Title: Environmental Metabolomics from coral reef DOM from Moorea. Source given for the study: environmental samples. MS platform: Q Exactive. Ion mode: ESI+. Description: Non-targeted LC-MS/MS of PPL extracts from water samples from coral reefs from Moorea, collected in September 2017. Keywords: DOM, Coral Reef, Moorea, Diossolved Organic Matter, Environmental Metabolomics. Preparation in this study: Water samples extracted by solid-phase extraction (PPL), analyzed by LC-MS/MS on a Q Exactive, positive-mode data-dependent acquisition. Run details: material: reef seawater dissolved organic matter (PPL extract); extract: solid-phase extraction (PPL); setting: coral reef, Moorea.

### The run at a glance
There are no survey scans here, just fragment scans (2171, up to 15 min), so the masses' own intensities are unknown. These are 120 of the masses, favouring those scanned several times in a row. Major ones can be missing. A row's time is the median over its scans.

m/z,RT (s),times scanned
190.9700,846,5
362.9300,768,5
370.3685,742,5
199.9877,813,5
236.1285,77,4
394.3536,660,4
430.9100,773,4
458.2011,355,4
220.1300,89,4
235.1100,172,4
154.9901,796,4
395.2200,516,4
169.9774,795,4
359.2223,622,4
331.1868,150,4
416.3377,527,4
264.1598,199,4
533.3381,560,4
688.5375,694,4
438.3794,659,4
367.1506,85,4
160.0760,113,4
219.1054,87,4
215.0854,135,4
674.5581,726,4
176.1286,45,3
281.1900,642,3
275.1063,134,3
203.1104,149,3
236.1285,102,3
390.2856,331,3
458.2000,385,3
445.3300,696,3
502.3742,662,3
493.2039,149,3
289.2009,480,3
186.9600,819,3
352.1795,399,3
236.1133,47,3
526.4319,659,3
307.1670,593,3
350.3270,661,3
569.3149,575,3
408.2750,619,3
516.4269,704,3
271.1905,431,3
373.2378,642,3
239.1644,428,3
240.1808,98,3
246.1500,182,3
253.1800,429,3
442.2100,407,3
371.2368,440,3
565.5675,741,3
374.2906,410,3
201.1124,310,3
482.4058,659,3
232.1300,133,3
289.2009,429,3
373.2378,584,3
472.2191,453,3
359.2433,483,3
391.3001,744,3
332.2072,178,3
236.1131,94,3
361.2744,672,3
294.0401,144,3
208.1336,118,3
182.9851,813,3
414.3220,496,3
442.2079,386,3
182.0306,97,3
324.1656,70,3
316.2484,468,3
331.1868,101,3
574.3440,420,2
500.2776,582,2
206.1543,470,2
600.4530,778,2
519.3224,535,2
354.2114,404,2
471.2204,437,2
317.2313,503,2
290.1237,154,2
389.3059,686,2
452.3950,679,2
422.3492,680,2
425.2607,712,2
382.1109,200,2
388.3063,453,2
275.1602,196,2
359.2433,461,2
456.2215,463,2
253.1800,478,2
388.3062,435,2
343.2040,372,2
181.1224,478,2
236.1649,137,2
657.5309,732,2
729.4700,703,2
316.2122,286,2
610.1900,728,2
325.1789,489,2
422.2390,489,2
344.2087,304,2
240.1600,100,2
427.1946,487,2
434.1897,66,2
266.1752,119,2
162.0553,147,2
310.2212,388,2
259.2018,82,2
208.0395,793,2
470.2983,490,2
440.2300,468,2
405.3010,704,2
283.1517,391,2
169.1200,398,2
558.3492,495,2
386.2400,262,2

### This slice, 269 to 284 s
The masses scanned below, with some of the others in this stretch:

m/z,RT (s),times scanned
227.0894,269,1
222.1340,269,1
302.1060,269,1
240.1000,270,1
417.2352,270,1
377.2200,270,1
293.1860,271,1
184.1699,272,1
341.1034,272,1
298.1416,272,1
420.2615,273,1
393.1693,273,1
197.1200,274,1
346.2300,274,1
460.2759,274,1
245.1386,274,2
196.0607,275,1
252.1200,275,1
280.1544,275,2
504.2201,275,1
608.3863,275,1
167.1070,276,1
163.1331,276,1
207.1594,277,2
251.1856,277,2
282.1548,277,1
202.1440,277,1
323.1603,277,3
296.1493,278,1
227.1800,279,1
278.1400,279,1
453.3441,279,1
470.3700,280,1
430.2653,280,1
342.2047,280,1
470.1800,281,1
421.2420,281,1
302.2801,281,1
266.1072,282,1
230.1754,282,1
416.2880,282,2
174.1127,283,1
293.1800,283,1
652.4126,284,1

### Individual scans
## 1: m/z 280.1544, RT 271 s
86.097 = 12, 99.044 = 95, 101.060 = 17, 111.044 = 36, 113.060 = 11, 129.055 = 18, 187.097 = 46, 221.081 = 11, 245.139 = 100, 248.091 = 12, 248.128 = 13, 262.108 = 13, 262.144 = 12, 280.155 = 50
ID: Mass differences fit H2O to 262.144, CH4O to 248.128, C3H9N to 221.081. Ion formula probably C15H22NO4+. Estimated probability 0.81.

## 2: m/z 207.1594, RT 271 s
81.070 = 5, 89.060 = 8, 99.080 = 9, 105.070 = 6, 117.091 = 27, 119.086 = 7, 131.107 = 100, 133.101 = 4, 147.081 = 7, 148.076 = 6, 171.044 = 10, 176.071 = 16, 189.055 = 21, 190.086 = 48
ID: Likely formula C10H22O4 ([M+H]+, ion C10H23O4+). Estimated probability 0.98.

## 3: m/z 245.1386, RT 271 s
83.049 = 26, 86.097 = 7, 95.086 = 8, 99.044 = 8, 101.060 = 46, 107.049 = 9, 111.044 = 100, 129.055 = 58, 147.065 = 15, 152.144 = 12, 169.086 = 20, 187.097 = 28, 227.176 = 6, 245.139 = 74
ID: Composition C12H21O5+; not identified further. Estimated probability 0.99.

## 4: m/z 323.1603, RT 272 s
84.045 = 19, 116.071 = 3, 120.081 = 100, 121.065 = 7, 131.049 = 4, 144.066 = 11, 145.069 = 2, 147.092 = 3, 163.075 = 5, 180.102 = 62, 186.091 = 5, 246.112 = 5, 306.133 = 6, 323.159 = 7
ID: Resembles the [M+H]+ spectrum of 3-amino-4-((1-methoxy-1-oxo-3-phenylpropan-2-yl)amino)-2-oxobutanoic acid pentanoyl chloride (CCCCC(=O)NC(CNC(Cc1ccccc1)C(=O)OC)C(=O)C(=O)O, m/z 379.1864); the precursor differs by -C3H4O. Formula C16H22N2O5, [M+H]+. The scaffold is a hypothesis.

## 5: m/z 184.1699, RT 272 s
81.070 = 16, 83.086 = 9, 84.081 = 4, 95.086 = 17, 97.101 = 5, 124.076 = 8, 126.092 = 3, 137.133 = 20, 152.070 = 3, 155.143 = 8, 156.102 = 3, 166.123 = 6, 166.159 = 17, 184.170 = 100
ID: Composition C11H22NO+; not identified further. Estimated probability 0.99.

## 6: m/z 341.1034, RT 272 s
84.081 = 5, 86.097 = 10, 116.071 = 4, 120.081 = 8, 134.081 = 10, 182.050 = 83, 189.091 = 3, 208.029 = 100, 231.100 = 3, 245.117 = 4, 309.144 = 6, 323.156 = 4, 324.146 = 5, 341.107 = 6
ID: By mass alone: 134.081 C5H12NO3+, 120.081 C8H10N+, 86.097 C5H12N+, 84.081 C5H10N+. Formula: undetermined. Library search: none.

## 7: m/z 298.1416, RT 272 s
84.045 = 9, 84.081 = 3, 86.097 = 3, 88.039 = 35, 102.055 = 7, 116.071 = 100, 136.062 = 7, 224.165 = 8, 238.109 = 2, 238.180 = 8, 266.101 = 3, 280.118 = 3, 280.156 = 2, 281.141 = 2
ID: By mass alone: 136.062 C5H6N5+, 116.071 C5H10NO2+, 102.055 C4H8NO2+, 88.039 C3H6NO2+, 84.045 C4H6NO+. Formula: undetermined. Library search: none.

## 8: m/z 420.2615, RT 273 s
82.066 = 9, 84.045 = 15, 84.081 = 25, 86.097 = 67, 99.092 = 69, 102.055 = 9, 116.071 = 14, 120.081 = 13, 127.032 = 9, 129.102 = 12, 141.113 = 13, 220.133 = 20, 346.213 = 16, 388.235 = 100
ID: Mass differences fit CH4O to 388.235. Ion formula probably C21H34N5O4+. Estimated probability 0.72.

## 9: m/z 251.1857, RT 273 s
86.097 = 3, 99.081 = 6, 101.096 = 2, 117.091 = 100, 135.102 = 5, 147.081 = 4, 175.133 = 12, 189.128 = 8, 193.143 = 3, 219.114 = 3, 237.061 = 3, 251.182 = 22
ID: Likely formula C12H26O5 ([M+H]+, ion C12H27O5+). Estimated probability 0.97. Class: Organooxygen compounds.
Chance of each structure for C12H26O5 [M+H]+:
- CC(O)COCC(C)OC(C)COCC(C)O (0.29)
- Tetrapropylene glycol, CC(O)COC(C)COC(C)COC(C)CO (0.18)
- CC(O)COC(C)COCC(C)OCC(C)O (0.17)
- 1-[2-[2-(2-hydroxypropoxy)propoxy]propoxy]propan-2-ol, CC(O)COCC(C)OCC(C)OCC(C)O (0.09)
- 3-[3-[3-(3-hydroxypropoxy)propoxy]propoxy]propan-1-ol, OCCCOCCCOCCCOCCCO (0.09)
- not listed (0.18)

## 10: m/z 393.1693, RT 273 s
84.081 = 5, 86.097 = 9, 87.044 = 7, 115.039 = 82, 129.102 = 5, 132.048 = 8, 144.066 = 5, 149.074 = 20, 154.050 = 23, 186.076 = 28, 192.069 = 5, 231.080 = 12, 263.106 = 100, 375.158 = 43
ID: Mass differences fit H2O to 375.158. Tentatively COC(=O)CCC(=O)SCCNC(=O)CCNC(=O)C(O)C(C)(C)CO or a related isomer (C16H28N2O7S, [M+H]+). Estimated probability 0.51.
Chance of each structure for C16H28N2O7S [M+H]+:
- COC(=O)CCC(=O)SCCNC(=O)CCNC(=O)C(O)C(C)(C)CO (0.16)
- not listed (0.84)

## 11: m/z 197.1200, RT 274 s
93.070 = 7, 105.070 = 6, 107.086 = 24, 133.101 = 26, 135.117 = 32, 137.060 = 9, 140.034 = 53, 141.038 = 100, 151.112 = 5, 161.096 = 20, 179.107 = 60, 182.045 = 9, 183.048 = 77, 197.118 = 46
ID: Likely formula C11H16O3 ([M+H]+, ion C11H17O3+).

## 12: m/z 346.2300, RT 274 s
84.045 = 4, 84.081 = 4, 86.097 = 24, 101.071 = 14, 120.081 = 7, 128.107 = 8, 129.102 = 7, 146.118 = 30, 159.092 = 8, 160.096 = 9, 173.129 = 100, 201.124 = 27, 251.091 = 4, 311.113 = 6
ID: By mass alone: 159.092 C10H11N2+, 146.118 C7H16NO2+, 128.107 C7H14NO+, 101.071 C4H9N2O+, 86.097 C5H12N+. Formula: undetermined. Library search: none.

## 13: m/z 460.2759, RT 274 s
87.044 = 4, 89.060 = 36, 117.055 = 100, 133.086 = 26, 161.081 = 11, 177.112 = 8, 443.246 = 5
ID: [M+NH4]+ of C19H38O11, probably COC(=O)COCCOCCOCCOCCOCCOCCOCCOCCO. Estimated probability 0.74.
Chance of each structure for C19H38O11 [M+NH4]+:
- COC(=O)COCCOCCOCCOCCOCCOCCOCCOCCO (0.74)
- O=C(O)CCOCCOCCOCCOCCOCCOCCOCCOCCO (0.05)
- not listed (0.21)

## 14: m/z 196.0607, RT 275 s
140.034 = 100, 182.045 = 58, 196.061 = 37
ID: Composition C9H10NO4+; not identified further. Estimated probability 1.00.

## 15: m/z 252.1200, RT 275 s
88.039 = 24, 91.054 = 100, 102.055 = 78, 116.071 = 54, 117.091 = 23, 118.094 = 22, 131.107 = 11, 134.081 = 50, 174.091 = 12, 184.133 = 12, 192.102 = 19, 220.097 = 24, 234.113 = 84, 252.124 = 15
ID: By mass alone: 134.081 C5H12NO3+, 117.091 C6H13O2+, 116.071 C5H10NO2+, 102.055 C4H8NO2+, 88.039 C3H6NO2+. Formula: undetermined. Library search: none.

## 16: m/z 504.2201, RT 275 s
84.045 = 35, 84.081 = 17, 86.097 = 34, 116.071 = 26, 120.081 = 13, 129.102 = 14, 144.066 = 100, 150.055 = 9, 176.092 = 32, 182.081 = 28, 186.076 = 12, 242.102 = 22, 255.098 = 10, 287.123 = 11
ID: By mass alone: 144.066 C6H10NO3+, 116.071 C5H10NO2+, 86.097 C5H12N+, 84.081 C5H10N+, 84.045 C4H6NO+. Ranked ion formulas (unconfirmed): C21H34N3O11+ 0.12. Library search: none.

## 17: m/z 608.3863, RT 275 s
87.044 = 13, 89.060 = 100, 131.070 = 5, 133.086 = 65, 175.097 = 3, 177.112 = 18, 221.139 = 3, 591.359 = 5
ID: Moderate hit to HO-PEG13-OH, OCCOCCOCCOCCOCCOCCOCCOCCOCCOCCOCCOCCOCCO; C26H54O14 as [M+NH4]+. The formula is firmer than the structure.

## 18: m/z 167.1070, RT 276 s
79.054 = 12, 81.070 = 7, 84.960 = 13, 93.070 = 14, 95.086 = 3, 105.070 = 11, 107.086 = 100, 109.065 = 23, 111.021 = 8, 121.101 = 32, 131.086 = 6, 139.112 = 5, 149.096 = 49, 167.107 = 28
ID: Composition C10H15O2+; not identified further. May be an in-source fragment. Estimated probability 1.00.

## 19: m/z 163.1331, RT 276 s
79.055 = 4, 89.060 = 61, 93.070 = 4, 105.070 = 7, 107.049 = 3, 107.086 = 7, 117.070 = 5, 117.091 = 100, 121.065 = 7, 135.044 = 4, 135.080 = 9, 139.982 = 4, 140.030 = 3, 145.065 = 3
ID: Likely formula C8H18O3 ([M+H]+, ion C8H19O3+). Estimated probability 0.99.
Chance of each structure for C8H18O3 [M+H]+:
- Diethylene glycol diethyl ether, CCOCCOCCOCC (0.31)
- 2,2-diethoxy-1-methoxypropane, CCOC(C)(COC)OCC (0.12)
- 1,1,2-triethoxyethane, CCOCC(OCC)OCC (0.05)
- 1,1-diethoxy-3-methoxypropane, CCOC(CCOC)OCC (0.03)
- 1,1-diethoxy-2-methoxypropane, CCOC(OCC)C(C)OC (0.03)
- not listed (0.46)

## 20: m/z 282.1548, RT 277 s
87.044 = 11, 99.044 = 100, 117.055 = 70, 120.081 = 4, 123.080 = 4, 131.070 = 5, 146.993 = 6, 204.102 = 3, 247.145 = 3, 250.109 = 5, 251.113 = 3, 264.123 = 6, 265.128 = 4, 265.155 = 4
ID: Likely formula C11H20O7 ([M+NH4]+, ion C11H24NO7+). Estimated probability 0.78.

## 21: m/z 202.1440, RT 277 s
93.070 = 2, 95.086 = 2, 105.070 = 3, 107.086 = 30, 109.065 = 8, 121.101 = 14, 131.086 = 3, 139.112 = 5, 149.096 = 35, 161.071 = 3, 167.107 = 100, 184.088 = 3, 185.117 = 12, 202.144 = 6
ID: Likely formula C10H16O3 ([M+NH4]+, ion C10H20NO3+). Estimated probability 0.99. Class: Lactones.
Chance of each structure for C10H16O3 [M+NH4]+:
- CC(=O)CCCCC1CCC(=O)O1 (in silico) (0.17)
- CC(=O)CCC1CC(=O)OC1(C)C (0.03)
- 6,6-dimethyl-5-(2-oxopropyl)oxan-2-one, CC(=O)CC1CCC(=O)OC1(C)C (0.03)
- not listed (0.77)

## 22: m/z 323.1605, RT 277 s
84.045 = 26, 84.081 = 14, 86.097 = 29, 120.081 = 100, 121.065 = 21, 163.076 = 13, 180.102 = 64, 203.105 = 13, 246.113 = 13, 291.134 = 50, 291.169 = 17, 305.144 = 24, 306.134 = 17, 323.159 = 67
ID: Likely formula C16H22N2O5 ([M+H]+, ion C16H23N2O5+). Estimated probability 0.93. Class: Carboxylic acids and derivatives.

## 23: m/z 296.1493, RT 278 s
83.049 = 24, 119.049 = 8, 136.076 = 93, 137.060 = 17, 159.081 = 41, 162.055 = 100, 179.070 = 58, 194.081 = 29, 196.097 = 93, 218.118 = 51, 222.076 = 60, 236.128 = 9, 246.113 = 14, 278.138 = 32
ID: Likely formula C15H21NO5 ([M+H]+, ion C15H22NO5+). Estimated probability 0.99.

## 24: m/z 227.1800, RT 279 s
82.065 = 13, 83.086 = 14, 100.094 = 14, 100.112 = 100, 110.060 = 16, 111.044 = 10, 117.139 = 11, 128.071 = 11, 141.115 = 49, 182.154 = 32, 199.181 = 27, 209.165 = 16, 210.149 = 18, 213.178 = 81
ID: By mass alone: 83.086 C6H11+. Formula: undetermined. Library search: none.

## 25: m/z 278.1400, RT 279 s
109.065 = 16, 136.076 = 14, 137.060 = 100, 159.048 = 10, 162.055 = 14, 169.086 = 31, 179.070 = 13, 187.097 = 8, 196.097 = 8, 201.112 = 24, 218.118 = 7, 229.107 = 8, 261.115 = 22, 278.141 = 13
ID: Ion formula probably C15H20NO4+. Estimated probability 0.73.

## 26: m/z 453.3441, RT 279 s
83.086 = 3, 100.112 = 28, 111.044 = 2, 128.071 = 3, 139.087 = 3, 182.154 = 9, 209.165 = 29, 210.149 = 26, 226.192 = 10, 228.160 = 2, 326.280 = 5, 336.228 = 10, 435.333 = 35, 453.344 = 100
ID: Composition C24H45N4O4+; not identified further. Estimated probability 1.00.

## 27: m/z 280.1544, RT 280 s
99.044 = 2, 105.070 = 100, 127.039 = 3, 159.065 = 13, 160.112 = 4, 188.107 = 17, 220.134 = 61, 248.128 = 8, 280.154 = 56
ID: Composition C15H22NO4+; not identified further. Estimated probability 0.98.

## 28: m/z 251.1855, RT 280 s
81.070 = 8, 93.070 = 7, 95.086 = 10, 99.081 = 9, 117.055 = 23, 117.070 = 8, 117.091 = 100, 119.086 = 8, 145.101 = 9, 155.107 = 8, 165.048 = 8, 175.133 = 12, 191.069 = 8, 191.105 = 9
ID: By mass alone: 117.091 C6H13O2+. Ranked ion formulas (unconfirmed): C12H27O5+ 0.54. The first would be C12H26O5 as [M+H]+. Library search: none.

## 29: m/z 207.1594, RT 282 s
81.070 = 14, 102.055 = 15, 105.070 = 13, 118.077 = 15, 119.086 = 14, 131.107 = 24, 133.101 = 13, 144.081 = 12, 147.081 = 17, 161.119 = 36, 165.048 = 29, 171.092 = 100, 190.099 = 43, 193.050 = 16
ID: Composition C10H23O4+; not identified further. A better scan would help confirm this. Some main peaks are unassigned, so the spectrum may be mixed.

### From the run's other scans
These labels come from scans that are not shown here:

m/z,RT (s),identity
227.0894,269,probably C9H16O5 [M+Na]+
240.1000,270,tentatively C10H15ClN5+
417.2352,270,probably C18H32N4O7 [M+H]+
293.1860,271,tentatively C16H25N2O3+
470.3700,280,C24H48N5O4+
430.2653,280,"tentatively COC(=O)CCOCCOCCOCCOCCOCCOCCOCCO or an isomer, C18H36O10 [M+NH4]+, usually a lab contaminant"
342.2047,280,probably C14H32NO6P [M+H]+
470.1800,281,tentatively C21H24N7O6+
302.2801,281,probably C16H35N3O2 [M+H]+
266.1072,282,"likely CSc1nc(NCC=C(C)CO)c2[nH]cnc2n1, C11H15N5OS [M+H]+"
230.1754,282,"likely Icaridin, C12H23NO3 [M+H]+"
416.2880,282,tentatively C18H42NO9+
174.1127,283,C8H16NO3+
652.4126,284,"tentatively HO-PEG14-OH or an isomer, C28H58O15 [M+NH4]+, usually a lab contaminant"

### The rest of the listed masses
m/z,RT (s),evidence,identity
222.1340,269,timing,probably [M+NH4]+ of the molecule that gives 227.0894 (C9H16O5)
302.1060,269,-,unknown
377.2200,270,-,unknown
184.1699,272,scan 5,C11H22NO+
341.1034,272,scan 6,unknown
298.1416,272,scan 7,unknown
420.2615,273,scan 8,tentatively C21H34N5O4+
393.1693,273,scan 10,"tentatively COC(=O)CCC(=O)SCCNC(=O)CCNC(=O)C(O)C(C)(C)CO or an isomer, C16H28N2O7S [M+H]+"
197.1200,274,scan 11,probably C11H16O3 [M+H]+
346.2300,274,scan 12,unknown
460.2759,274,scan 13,"likely COC(=O)COCCOCCOCCOCCOCCOCCOCCOCCO, C19H38O11 [M+NH4]+, usually a lab contaminant"
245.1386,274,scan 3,C12H21O5+
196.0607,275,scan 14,C9H10NO4+
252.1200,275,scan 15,unknown
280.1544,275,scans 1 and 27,tentatively C15H22NO4+
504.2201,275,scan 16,unknown
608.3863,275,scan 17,"tentatively HO-PEG13-OH or an isomer, C26H54O14 [M+NH4]+, usually a lab contaminant"
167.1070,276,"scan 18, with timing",probably [M+H-H2O]+ of the molecule that gives 202.1440 (C10H16O3)
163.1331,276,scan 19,probably C8H18O3 [M+H]+
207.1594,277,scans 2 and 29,probably C10H22O4 [M+H]+
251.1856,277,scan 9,probably C12H26O5 [M+H]+
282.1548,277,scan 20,probably C11H20O7 [M+NH4]+
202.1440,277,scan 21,probably C10H16O3 [M+NH4]+
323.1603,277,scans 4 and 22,probably C16H22N2O5 [M+H]+
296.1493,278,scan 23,probably C15H21NO5 [M+H]+
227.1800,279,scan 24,unknown
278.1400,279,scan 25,tentatively C15H20NO4+
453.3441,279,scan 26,C24H45N4O4+
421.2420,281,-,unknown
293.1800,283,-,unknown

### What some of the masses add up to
- At 269 s, 2 masses probably come from one molecule, C9H16O5: 227.0894 [M+Na]+ and 222.1340 [M+NH4]+.
- At 277 s, 2 masses probably come from one molecule, C10H16O3: 202.1440 [M+NH4]+ and 167.1070 [M+H-H2O]+.